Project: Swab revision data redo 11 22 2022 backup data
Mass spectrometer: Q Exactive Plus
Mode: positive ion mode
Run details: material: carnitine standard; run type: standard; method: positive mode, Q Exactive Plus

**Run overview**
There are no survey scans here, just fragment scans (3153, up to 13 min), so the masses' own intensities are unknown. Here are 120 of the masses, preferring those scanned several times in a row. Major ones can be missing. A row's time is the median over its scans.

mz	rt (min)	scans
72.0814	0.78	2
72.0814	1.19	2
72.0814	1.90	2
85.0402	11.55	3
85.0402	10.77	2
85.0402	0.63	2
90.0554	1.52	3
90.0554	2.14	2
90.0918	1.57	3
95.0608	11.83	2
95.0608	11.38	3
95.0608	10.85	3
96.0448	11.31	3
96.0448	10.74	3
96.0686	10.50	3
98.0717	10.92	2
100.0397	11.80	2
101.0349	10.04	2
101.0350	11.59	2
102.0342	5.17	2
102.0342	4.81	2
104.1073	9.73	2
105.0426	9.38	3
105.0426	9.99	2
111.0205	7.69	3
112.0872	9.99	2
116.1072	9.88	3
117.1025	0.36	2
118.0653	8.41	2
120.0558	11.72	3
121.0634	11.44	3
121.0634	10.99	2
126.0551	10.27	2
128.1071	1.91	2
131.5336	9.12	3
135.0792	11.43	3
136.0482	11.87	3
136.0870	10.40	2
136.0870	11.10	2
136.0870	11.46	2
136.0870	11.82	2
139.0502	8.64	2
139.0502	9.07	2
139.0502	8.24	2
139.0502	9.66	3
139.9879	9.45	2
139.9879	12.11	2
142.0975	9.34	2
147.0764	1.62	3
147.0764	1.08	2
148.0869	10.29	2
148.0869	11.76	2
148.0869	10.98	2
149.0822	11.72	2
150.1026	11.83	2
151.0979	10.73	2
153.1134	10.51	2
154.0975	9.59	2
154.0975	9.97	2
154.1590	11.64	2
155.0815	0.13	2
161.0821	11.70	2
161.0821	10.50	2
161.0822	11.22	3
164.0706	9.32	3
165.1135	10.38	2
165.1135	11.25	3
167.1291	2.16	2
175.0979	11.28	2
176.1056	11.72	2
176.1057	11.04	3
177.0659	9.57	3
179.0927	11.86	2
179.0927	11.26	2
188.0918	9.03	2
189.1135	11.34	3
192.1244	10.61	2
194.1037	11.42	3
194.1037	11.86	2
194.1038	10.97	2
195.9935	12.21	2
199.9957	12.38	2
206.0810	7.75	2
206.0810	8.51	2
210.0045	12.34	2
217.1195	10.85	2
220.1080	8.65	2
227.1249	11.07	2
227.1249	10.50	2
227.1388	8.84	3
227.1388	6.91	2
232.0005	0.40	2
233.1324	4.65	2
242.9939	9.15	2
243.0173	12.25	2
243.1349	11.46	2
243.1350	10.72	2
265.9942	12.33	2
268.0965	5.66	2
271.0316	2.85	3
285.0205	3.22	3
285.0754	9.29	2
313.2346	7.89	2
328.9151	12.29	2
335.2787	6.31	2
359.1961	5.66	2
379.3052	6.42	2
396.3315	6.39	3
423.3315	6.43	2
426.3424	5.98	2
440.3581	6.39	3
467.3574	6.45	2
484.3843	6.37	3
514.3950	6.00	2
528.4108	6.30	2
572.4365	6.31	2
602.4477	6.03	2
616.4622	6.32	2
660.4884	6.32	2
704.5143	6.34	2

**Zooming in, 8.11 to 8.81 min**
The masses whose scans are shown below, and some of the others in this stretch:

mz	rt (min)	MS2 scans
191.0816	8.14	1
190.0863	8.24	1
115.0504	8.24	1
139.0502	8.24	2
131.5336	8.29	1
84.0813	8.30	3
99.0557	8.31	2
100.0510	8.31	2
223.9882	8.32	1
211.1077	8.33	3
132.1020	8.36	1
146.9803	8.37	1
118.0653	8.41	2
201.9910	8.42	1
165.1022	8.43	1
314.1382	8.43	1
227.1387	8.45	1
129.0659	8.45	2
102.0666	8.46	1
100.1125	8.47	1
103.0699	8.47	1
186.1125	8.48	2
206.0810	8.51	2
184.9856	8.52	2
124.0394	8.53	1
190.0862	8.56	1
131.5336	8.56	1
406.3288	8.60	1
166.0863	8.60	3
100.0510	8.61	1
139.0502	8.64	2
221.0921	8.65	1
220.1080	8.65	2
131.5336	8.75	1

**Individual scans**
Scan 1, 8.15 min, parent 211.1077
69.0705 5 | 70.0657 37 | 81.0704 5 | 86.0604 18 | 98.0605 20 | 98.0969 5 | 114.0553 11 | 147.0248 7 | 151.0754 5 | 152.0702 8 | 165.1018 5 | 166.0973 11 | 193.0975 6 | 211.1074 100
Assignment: Assigned ions: 193.0975 C10H13N2O2+, 152.0702 C8H10NO2+, 114.0553 C5H8NO2+, 98.0605 C5H8NO+, 86.0604 C4H8NO+, 70.0657 C4H8N+. Likely formula C10H14N2O3 ([M+H]+, ion C10H15N2O3+). Estimated probability 0.73.
Chance of each structure for C10H14N2O3 [M+H]+: Cyclic-Pro-hyp, O=C1C2CC(O)CN2C(=O)C2CCCN12 26%; Pelopurin A, O=C1C2CCCN2C(=O)C2(O)CCCN12 11%; C=CCC1C(=O)N2CCCC2C(=O)N1O 5%; O=C1C2C(O)CCN2C(=O)C2CCCN12 (in silico) 3%; something else 55%

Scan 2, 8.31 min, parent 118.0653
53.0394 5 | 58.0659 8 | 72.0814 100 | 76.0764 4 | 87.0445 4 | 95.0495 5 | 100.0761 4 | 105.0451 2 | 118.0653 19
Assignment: Best ion formula, uncertain: C8H8N+. Some main peaks are unassigned, so the spectrum may be mixed.

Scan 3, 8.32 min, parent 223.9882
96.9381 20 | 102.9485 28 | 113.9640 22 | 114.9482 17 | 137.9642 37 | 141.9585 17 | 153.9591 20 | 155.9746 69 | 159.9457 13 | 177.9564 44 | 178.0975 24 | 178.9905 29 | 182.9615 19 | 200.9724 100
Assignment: Likely inorganic or metal-containing ion. Estimated probability 0.80.

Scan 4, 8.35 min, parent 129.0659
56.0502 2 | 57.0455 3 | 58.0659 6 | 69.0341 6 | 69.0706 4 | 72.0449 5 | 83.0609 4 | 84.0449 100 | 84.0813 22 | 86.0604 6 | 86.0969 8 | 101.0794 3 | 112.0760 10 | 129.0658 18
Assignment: Assigned product ions: 86.0604 C4H8NO+, 84.0449 C4H6NO+, 72.0449 C3H6NO+, 69.0341 C4H5O+, 58.0659 C3H8N+. Ion formula C5H9N2O2+; adduct and structure open. Estimated probability 1.00.

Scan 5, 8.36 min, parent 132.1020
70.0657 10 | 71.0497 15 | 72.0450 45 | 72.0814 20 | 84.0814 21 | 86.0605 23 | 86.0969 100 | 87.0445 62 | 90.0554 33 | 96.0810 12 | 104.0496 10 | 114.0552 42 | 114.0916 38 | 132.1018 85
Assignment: Likely formula C6H13NO2 ([M+H]+, ion C6H14NO2+). This scan alone may not settle the call. Estimated probability 0.92.

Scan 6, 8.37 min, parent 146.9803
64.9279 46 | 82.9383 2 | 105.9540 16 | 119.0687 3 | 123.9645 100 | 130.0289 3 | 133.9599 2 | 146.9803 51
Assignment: Likely inorganic or metal-containing ion. Estimated probability 0.80.

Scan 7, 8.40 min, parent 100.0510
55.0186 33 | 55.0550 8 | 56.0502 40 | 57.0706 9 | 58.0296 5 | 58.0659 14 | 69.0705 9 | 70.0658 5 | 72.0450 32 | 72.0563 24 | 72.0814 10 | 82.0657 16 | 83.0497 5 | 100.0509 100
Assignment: Best ion formula, uncertain: C3H6N3O+.

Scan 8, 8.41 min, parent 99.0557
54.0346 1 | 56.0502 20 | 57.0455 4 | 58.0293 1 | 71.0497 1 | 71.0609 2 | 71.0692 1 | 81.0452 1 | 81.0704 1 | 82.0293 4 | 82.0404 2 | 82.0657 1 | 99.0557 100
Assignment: Assigned product ions: 82.0293 C4H4NO+, 71.0609 C3H7N2+, 57.0455 C2H5N2+, 56.0502 C3H6N+. Ion formula C4H7N2O+; adduct and structure open. Estimated probability 1.00.

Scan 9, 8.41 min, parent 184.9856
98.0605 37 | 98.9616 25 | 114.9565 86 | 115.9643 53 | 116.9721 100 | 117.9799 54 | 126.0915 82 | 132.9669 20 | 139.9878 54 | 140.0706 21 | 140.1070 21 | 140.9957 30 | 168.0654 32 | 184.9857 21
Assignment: Likely inorganic or metal-containing ion. Estimated probability 0.80.

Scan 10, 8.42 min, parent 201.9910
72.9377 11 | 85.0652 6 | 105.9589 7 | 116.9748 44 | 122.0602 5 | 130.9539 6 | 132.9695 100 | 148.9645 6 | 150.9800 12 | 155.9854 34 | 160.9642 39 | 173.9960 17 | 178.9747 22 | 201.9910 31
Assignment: Likely inorganic or metal-containing ion. Estimated probability 0.80.

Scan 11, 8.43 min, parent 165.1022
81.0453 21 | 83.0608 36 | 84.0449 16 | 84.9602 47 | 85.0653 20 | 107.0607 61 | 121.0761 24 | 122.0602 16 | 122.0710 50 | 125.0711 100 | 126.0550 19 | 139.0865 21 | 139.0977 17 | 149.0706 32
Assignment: Assigned ions: 125.0711 C6H9N2O+, 107.0607 C6H7N2+. Best ion formula, uncertain: C9H13N2O+. Estimated probability 0.84.

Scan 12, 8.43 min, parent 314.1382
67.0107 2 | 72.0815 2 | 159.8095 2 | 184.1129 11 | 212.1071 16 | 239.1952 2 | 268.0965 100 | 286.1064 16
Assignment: Coumarin 314, CCOC(=O)c1cc2cc3c4c(c2oc1=O)CCCN4CCC3; C18H19NO4, [M+H]+. No standard was run. Estimated probability 0.90.
Chance of each structure for C18H19NO4 [M+H]+: Coumarin 314, CCOC(=O)c1cc2cc3c4c(c2oc1=O)CCCN4CCC3 90%; something else 10%

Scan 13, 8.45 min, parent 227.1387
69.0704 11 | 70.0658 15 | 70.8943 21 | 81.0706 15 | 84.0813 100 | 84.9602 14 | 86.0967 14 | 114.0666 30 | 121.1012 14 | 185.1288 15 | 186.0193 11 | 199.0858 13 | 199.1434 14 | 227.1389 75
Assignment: Fragment formulas: 185.1288 C9H17N2O2+, 84.0813 C5H10N+, 81.0706 C6H9+. Best ion formula, uncertain: C11H19N2O3+. Estimated probability 0.82.

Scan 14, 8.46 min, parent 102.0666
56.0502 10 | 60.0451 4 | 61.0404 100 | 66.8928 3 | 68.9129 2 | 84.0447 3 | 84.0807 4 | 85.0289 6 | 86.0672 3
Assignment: Best ion formula, uncertain: C3H8N3O+. Estimated probability 0.84.

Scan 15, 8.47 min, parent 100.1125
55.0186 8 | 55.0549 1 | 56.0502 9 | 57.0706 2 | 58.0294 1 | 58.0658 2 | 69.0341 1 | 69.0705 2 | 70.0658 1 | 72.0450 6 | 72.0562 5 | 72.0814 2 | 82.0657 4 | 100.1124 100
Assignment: Fragment formulas: 72.0814 C4H10N+, 69.0705 C5H9+, 58.0658 C3H8N+, 56.0502 C3H6N+. Best ion formula, uncertain: C6H14N+.

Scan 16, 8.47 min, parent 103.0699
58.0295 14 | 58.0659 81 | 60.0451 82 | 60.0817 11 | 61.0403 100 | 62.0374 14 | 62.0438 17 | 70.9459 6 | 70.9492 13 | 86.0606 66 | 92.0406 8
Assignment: Not annotated.

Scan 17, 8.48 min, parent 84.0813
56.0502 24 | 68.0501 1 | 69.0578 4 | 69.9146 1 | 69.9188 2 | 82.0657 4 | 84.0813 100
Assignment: Fragments: 68.0501 C4H6N+, 56.0502 C3H6N+. Likely formula C5H9N ([M+H]+, ion C5H10N+). Estimated probability 0.73.
Chance of each structure for C5H9N [M+H]+: Pentanenitrile, CCCCC#N 13%; N-ethylcyclopropen-1-amine, CCNC1=CC1 4%; something else 83%

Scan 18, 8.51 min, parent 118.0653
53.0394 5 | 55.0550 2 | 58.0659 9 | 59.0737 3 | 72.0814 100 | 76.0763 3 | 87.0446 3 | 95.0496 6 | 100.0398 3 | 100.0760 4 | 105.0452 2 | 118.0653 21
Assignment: Best ion formula, uncertain: C8H8N+. Some main peaks are unassigned, so the spectrum may be mixed.

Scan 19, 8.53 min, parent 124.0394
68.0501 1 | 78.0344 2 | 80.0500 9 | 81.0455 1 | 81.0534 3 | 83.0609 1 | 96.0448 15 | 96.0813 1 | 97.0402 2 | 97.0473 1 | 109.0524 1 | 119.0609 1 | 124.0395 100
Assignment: Fragments: 96.0448 C5H6NO+, 80.0500 C5H6N+, 78.0344 C5H4N+. [M+H]+ of C6H5NO2, probably nicotinic acid, O=C(O)c1cccnc1. Estimated probability 0.87.
Chance of each structure for C6H5NO2 [M+H]+: nicotinic acid, O=C(O)c1cccnc1 87%; something else 13%

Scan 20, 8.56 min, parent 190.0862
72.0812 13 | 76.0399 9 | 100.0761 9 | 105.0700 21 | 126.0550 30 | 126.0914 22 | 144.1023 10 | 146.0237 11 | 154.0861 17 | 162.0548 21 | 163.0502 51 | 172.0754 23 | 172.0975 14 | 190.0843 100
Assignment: Mass differences fit H2O to 172.0754, C2H4 to 162.0548. Fragments with one fitting formula: 105.0700 C8H9+, 100.0761 C5H10NO+, 76.0399 C2H6NO2+, 72.0812 C4H10N+.

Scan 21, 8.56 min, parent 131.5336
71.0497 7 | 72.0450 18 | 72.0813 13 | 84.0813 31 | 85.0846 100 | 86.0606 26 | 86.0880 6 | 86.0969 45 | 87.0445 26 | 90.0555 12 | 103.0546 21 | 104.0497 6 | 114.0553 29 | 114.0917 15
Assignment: Unassigned.

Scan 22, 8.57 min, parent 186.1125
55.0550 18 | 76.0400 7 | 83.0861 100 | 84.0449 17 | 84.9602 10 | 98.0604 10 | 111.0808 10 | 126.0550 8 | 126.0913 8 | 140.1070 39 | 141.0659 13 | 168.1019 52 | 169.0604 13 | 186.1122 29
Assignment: Assigned ions: 168.1019 C9H14NO2+, 140.1070 C8H14NO+, 83.0861 C6H11+, 55.0550 C4H7+. Ion formula C9H16NO3+; adduct and structure open. Estimated probability 1.00.

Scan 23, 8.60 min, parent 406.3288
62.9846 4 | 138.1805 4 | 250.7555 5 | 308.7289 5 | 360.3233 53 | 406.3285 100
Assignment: Fragments: 360.3233 C22H43NNaO+, 62.9846 C2NaO+. Best ion formula, uncertain: C23H45NNaO3+. Estimated probability 0.75.
Chance of each structure for C23H45NO3 [M+Na]+: 11-(dodecanoylamino)undecanoic acid, CCCCCCCCCCCC(=O)NCCCCCCCCCCC(=O)O 14%; Serinolamide A, CCCCCCCCCCCCCC=CCCC(=O)N(C)C(CO)COC 4%; something else 82%

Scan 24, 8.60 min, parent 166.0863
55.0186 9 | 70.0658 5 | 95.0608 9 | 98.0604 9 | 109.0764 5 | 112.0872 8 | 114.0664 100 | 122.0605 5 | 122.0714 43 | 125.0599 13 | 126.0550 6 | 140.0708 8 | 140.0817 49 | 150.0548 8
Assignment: Best ion formula, uncertain: C9H12NO2+.

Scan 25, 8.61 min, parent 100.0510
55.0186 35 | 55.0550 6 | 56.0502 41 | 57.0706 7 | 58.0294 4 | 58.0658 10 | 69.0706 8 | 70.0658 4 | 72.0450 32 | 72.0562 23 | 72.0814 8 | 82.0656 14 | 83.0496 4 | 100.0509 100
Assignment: Best ion formula, uncertain: C3H6N3O+.

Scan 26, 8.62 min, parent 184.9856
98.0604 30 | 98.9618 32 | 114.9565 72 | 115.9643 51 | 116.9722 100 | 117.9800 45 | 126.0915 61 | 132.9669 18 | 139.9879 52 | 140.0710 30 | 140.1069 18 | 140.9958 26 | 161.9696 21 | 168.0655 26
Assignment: Likely inorganic or metal-containing ion. Estimated probability 0.80.

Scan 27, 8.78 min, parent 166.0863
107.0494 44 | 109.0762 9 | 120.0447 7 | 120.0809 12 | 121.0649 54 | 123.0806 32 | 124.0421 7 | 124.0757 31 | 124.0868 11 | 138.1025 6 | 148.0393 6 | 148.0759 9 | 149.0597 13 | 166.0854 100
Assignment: Fragments: 124.0757 C7H10NO+, 123.0806 C8H11O+, 121.0649 C8H9O+, 107.0494 C7H7O+. Likely formula C9H11NO2 ([M+H]+, ion C9H12NO2+). Estimated probability 0.78.

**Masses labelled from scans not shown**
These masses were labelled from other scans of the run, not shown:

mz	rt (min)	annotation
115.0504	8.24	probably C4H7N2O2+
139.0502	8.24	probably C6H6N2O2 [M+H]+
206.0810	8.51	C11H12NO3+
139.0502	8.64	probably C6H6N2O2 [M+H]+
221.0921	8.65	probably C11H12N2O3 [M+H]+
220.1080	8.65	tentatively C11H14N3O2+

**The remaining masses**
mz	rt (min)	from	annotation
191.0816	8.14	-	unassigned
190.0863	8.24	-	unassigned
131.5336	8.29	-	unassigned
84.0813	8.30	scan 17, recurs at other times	probably C5H9N [M+H]+ (perhaps background, or a peak's tail)
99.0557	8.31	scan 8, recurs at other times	C4H7N2O+ (perhaps background, or a peak's tail)
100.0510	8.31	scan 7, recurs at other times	tentatively C3H6N3O+ (perhaps background, or a peak's tail)
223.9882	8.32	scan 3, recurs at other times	probably an inorganic or metal-containing ion (perhaps background, or a peak's tail)
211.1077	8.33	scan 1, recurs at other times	probably C10H14N2O3 [M+H]+ (perhaps background, or a peak's tail)
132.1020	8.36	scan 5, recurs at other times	probably C6H13NO2 [M+H]+ (perhaps background, or a peak's tail)
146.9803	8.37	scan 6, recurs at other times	probably an inorganic or metal-containing ion (perhaps background, or a peak's tail)
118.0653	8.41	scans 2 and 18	tentatively C8H8N+ (the spectrum may be mixed)
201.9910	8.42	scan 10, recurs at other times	probably an inorganic or metal-containing ion (perhaps background, or a peak's tail)
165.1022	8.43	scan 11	tentatively C9H13N2O+
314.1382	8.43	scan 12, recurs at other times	Coumarin 314, C18H19NO4 [M+H]+, usually a lab contaminant (perhaps background, or a peak's tail)
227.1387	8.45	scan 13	tentatively C11H19N2O3+
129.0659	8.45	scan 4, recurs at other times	C5H9N2O2+ (perhaps background, or a peak's tail)
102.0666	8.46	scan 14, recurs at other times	tentatively C3H8N3O+ (perhaps background, or a peak's tail)
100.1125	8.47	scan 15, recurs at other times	tentatively C6H14N+ (perhaps background, or a peak's tail)
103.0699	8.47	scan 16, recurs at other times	unassigned (perhaps background, or a peak's tail)
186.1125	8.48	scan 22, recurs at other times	C9H16NO3+ (perhaps background, or a peak's tail)
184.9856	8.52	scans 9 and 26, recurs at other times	probably an inorganic or metal-containing ion (perhaps background, or a peak's tail)
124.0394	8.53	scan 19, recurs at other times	likely nicotinic acid, C6H5NO2 [M+H]+ (perhaps background, or a peak's tail)
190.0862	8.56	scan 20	unassigned
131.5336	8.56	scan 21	unassigned
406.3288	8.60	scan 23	tentatively C23H45NNaO3+
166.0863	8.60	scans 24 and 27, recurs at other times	probably C9H11NO2 [M+H]+ (perhaps background, or a peak's tail)
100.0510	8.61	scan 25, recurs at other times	tentatively C3H6N3O+ (perhaps background, or a peak's tail)
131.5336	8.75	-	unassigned